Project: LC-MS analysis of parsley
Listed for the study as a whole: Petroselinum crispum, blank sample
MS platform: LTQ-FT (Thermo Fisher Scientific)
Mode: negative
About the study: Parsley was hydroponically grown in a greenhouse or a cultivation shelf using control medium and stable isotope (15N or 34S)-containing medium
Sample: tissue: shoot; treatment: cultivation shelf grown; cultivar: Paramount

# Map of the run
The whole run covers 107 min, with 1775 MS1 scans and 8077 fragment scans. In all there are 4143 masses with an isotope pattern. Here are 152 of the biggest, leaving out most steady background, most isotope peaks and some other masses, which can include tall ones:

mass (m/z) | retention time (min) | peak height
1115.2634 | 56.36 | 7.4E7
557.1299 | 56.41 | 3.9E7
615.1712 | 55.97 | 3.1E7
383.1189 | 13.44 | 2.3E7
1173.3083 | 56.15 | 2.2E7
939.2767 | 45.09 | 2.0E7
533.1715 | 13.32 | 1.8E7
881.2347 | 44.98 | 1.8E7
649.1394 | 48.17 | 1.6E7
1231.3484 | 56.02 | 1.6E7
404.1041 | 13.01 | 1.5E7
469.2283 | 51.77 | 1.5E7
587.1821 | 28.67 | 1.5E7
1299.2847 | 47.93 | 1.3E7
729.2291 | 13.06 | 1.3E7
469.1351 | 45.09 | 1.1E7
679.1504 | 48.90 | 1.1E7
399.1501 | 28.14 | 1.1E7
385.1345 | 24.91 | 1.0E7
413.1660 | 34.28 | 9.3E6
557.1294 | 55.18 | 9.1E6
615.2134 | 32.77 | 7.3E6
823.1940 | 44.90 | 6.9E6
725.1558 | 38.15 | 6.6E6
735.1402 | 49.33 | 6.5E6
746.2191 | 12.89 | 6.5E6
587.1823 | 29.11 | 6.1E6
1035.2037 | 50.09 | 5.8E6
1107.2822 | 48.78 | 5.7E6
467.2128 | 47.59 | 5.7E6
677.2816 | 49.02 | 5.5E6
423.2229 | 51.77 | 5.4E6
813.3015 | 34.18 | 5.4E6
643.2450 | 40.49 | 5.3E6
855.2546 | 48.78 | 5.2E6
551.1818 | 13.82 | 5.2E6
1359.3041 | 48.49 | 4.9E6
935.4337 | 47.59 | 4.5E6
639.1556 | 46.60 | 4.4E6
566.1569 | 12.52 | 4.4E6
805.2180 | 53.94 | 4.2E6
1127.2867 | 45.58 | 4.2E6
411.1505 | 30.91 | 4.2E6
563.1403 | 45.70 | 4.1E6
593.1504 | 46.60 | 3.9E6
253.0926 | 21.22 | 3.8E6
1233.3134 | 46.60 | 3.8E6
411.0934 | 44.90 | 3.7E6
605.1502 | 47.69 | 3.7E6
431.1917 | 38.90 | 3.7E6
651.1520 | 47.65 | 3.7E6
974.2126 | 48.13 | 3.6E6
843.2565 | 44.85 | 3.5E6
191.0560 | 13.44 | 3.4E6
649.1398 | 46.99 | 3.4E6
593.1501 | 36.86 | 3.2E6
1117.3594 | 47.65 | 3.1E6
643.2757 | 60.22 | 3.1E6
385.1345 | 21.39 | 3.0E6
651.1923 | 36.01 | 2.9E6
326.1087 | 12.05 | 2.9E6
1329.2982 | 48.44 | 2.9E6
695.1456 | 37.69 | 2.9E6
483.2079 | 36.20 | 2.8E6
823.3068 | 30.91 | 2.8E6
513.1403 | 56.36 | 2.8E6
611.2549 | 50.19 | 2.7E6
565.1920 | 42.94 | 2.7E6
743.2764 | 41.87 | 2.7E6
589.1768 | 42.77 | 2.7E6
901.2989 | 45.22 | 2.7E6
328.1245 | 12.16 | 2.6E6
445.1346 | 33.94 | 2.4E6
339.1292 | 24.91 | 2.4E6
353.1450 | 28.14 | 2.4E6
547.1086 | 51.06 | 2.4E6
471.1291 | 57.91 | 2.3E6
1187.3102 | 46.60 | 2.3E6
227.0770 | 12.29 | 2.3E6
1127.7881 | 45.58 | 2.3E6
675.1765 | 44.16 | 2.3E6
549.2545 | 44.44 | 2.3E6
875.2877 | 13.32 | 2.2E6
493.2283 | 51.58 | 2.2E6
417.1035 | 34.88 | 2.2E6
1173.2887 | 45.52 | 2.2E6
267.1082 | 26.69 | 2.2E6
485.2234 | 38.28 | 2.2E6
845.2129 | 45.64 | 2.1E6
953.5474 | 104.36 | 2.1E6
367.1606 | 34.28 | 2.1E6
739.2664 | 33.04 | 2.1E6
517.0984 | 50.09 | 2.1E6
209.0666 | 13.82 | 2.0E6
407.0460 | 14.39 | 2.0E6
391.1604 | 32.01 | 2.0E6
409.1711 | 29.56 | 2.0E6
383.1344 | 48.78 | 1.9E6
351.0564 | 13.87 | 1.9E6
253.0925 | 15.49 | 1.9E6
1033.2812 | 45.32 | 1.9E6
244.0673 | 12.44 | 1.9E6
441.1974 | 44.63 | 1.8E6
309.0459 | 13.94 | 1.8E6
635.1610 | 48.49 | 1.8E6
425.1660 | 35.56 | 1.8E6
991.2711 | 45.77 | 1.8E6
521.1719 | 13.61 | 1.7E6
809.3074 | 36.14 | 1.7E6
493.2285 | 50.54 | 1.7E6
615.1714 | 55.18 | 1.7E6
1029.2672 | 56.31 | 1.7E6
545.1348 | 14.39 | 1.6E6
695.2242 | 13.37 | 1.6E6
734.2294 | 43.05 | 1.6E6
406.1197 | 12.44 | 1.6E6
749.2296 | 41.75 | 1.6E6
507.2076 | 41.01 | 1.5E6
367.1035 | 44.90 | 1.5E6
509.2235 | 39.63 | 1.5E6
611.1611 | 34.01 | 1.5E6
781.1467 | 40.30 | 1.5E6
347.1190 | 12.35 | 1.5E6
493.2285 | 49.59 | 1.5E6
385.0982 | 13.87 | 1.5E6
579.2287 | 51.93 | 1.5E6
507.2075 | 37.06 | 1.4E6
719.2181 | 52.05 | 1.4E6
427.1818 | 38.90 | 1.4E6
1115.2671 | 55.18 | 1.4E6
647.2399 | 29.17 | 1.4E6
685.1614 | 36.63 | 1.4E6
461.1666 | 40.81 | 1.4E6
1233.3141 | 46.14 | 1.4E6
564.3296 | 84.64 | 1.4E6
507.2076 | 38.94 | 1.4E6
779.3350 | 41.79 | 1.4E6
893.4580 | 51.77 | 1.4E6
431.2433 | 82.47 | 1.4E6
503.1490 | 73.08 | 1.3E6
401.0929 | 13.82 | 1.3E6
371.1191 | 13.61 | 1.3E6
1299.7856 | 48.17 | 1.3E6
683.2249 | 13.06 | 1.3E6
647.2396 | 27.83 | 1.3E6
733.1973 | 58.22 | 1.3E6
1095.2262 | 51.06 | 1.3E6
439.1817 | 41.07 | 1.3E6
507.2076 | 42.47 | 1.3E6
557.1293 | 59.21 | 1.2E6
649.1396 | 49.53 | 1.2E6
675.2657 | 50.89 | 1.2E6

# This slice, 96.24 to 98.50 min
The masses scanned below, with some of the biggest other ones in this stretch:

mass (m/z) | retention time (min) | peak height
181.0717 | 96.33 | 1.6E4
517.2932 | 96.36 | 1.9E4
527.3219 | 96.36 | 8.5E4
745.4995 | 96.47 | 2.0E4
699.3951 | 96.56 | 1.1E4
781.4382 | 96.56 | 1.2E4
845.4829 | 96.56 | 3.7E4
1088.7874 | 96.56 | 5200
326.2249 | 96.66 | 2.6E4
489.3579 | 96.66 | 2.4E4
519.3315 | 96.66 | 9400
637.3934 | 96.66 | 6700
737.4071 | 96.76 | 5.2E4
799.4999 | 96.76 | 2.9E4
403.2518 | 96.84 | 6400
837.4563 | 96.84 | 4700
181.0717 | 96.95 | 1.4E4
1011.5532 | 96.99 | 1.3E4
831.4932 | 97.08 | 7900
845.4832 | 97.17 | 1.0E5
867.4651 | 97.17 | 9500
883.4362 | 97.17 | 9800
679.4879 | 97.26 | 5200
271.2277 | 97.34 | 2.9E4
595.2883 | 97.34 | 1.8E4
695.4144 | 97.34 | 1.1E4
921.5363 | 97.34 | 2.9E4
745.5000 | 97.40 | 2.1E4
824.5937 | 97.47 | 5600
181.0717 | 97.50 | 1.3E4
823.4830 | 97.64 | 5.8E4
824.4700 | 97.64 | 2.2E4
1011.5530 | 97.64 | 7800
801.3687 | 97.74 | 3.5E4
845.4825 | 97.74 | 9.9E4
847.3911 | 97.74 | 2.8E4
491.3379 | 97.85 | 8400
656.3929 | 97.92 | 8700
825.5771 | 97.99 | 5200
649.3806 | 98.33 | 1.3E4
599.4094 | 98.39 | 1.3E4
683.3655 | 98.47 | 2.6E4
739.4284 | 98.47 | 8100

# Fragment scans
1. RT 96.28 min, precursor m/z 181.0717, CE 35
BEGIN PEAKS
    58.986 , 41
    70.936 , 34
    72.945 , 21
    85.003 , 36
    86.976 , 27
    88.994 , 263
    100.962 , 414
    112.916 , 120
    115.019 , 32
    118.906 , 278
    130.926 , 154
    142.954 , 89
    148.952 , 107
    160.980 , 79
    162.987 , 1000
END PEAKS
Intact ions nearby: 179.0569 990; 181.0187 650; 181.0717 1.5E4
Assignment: Tentative composition C6H13O6-. Much of the strong signal is not assigned to this ion.

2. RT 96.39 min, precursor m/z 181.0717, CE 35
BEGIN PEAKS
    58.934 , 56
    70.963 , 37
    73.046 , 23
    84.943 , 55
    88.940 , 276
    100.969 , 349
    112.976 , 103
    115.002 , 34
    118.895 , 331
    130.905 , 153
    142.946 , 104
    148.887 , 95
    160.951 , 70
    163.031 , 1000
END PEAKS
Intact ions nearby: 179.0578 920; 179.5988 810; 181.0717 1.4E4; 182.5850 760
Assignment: Tentative composition C6H13O6-. Much of the strong signal is not assigned to this ion.

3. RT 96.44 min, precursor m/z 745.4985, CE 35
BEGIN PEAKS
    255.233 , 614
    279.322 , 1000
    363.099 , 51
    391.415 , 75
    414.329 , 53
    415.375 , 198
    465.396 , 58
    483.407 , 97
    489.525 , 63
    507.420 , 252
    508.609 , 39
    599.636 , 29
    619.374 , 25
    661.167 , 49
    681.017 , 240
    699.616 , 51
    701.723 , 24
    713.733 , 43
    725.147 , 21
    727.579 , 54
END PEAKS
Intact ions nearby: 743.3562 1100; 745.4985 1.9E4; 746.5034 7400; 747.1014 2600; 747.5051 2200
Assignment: Tentative composition C40H74O10P-. A better scan would help confirm this. Much of the strong signal is not assigned to this ion.

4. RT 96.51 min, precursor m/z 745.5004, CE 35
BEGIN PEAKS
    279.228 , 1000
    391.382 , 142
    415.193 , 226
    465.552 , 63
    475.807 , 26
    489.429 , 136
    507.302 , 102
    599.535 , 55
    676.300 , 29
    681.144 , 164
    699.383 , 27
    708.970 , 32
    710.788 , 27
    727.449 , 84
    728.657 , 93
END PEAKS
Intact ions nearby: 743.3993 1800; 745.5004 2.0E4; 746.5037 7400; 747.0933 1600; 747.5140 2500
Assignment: Tentative composition C40H74O10P-. Much of the strong signal is not assigned to this ion.

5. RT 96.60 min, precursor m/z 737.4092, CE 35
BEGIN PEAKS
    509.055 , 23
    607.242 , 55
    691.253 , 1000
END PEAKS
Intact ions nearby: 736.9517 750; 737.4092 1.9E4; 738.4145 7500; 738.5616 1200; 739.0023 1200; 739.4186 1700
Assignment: Tentative composition C39H61O13-. A better scan would help confirm this. Much of the strong signal is not assigned to this ion.

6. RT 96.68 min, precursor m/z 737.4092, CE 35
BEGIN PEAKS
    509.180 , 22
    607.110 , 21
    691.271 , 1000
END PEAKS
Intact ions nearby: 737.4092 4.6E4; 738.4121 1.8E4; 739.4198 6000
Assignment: Tentative composition C39H61O13-. A better scan would help confirm this. Much of the strong signal is not assigned to this ion.

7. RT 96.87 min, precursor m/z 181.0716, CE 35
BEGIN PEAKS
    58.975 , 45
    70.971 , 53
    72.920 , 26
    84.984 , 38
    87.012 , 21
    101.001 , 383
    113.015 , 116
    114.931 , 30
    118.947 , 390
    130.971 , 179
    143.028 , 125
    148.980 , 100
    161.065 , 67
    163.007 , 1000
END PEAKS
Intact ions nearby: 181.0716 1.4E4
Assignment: Tentative composition C6H13O6-. A better scan would help confirm this. Much of the strong signal is not assigned to this ion.

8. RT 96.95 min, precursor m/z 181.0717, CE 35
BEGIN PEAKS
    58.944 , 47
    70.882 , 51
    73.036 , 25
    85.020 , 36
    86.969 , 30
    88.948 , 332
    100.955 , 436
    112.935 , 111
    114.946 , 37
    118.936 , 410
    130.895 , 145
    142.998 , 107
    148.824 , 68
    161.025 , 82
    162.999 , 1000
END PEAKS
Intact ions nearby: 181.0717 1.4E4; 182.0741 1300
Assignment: Tentative composition C6H13O6-. Much of the strong signal is not assigned to this ion.

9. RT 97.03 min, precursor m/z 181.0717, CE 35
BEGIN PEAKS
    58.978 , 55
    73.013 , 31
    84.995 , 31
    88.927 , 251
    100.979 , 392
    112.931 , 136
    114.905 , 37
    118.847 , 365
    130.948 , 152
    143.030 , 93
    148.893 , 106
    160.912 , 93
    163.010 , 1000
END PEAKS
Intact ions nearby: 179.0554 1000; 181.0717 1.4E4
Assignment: Tentative composition C6H13O6-. Much of the strong signal is not assigned to this ion.

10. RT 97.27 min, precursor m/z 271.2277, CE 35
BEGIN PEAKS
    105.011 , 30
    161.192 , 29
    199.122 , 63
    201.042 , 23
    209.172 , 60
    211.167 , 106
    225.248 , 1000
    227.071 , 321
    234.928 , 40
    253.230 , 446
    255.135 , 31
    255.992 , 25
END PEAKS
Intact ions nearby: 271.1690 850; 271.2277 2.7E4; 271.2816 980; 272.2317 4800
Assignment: Tentative composition C16H31O3-. Much of the strong signal is not assigned to this ion.

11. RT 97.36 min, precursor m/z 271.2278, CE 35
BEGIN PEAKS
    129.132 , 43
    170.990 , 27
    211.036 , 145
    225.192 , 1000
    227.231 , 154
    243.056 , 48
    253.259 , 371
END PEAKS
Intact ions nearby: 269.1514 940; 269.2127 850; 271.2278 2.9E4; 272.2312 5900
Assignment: Tentative composition C16H31O3-. Much of the strong signal is not assigned to this ion.

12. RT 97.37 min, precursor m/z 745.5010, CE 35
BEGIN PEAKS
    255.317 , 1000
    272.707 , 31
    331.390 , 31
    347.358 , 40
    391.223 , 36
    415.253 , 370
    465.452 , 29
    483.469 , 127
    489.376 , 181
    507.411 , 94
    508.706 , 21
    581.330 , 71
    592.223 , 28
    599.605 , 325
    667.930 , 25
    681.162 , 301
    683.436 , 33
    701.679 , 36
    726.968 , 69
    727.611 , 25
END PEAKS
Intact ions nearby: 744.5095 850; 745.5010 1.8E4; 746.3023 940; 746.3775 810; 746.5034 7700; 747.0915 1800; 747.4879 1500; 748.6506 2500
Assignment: Tentative composition C40H74O10P-. Much of the strong signal is not assigned to this ion.

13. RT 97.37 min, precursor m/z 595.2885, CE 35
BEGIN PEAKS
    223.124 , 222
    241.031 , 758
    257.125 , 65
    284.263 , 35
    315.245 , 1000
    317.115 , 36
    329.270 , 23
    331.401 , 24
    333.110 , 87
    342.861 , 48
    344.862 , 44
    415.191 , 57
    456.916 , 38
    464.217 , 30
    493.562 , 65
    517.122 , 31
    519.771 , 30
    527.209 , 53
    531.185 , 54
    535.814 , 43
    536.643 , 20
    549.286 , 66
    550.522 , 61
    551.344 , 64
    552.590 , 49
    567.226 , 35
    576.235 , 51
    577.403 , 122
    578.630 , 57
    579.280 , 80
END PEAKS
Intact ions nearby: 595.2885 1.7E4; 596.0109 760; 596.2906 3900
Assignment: Tentative formulas, best first: C29H43N2O11-, score 0.30.

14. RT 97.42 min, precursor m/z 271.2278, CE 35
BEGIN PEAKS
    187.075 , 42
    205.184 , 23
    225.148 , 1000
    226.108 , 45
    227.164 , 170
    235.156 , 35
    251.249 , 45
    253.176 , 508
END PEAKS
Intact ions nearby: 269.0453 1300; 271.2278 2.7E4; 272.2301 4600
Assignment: Tentative composition C16H31O3-. Much of the strong signal is not assigned to this ion.

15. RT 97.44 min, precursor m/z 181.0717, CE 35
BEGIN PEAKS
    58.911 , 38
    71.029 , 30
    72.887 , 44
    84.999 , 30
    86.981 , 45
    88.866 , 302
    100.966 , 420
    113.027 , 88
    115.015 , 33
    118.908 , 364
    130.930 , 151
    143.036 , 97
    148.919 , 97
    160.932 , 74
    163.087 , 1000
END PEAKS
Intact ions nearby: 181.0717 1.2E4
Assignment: Tentative composition C6H13O6-. Much of the strong signal is not assigned to this ion.

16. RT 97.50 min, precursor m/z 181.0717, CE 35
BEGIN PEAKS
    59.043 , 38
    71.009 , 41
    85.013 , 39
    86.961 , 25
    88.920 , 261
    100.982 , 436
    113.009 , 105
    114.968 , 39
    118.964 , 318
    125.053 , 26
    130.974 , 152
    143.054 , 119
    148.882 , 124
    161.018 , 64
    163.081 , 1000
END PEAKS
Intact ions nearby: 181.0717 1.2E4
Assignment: Tentative composition C6H13O6-. Much of the strong signal is not assigned to this ion.

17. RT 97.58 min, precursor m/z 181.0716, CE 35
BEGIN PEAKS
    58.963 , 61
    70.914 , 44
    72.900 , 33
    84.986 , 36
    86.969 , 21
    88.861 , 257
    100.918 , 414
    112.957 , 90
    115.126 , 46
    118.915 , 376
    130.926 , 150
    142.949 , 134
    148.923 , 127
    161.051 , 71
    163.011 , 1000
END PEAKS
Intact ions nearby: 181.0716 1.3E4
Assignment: Tentative composition C6H13O6-. Much of the strong signal is not assigned to this ion.

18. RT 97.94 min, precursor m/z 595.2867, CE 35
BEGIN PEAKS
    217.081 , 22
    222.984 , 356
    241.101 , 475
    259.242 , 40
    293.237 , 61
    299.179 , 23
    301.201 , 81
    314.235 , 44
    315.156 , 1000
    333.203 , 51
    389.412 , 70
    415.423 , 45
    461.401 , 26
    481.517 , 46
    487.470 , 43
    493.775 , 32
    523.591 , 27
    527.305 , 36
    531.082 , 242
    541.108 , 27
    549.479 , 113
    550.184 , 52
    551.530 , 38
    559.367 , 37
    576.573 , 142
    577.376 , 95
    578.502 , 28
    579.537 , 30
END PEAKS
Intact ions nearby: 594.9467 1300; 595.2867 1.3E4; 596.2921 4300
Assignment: Tentative formulas, best first: C29H43N2O11-, score 0.31.

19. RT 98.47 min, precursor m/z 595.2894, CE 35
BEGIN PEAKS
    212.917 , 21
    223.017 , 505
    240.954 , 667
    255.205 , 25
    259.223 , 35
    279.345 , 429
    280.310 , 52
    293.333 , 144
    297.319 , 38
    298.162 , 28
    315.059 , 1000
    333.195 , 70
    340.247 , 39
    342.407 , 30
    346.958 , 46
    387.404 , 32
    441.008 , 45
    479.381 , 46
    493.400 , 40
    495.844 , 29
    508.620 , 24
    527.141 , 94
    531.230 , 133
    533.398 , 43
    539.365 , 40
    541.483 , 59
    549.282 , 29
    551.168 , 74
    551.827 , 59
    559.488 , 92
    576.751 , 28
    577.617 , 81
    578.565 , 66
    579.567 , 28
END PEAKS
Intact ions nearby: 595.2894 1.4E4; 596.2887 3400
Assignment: Tentative formulas, best first: C27H48O12P-, score 0.35.

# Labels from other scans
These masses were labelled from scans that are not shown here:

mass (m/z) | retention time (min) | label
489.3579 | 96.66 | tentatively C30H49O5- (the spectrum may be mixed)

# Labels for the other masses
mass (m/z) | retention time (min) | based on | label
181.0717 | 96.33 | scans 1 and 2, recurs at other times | tentatively C6H13O6- (the spectrum may be mixed) (perhaps background, or a peak's tail)
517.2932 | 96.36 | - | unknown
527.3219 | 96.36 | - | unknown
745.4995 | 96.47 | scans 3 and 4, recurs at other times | tentatively C40H74O10P- (the spectrum may be mixed) (perhaps background, or a peak's tail)
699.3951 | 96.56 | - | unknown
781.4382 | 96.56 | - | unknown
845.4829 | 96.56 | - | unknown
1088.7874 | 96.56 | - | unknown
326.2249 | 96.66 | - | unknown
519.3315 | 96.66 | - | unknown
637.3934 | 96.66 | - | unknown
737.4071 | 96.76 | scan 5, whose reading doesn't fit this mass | unknown
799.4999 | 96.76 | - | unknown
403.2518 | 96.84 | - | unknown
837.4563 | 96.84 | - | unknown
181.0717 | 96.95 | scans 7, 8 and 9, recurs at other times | tentatively C6H13O6- (the spectrum may be mixed) (perhaps background, or a peak's tail)
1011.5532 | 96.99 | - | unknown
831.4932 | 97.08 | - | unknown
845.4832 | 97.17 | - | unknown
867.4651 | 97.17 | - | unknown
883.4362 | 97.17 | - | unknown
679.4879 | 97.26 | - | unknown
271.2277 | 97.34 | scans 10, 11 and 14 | tentatively C16H31O3- (the spectrum may be mixed)
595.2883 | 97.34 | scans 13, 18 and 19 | unknown
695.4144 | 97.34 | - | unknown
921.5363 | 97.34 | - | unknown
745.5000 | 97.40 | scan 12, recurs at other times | tentatively C40H74O10P- (the spectrum may be mixed) (perhaps background, or a peak's tail)
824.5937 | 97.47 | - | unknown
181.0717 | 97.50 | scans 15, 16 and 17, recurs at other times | tentatively C6H13O6- (the spectrum may be mixed) (perhaps background, or a peak's tail)
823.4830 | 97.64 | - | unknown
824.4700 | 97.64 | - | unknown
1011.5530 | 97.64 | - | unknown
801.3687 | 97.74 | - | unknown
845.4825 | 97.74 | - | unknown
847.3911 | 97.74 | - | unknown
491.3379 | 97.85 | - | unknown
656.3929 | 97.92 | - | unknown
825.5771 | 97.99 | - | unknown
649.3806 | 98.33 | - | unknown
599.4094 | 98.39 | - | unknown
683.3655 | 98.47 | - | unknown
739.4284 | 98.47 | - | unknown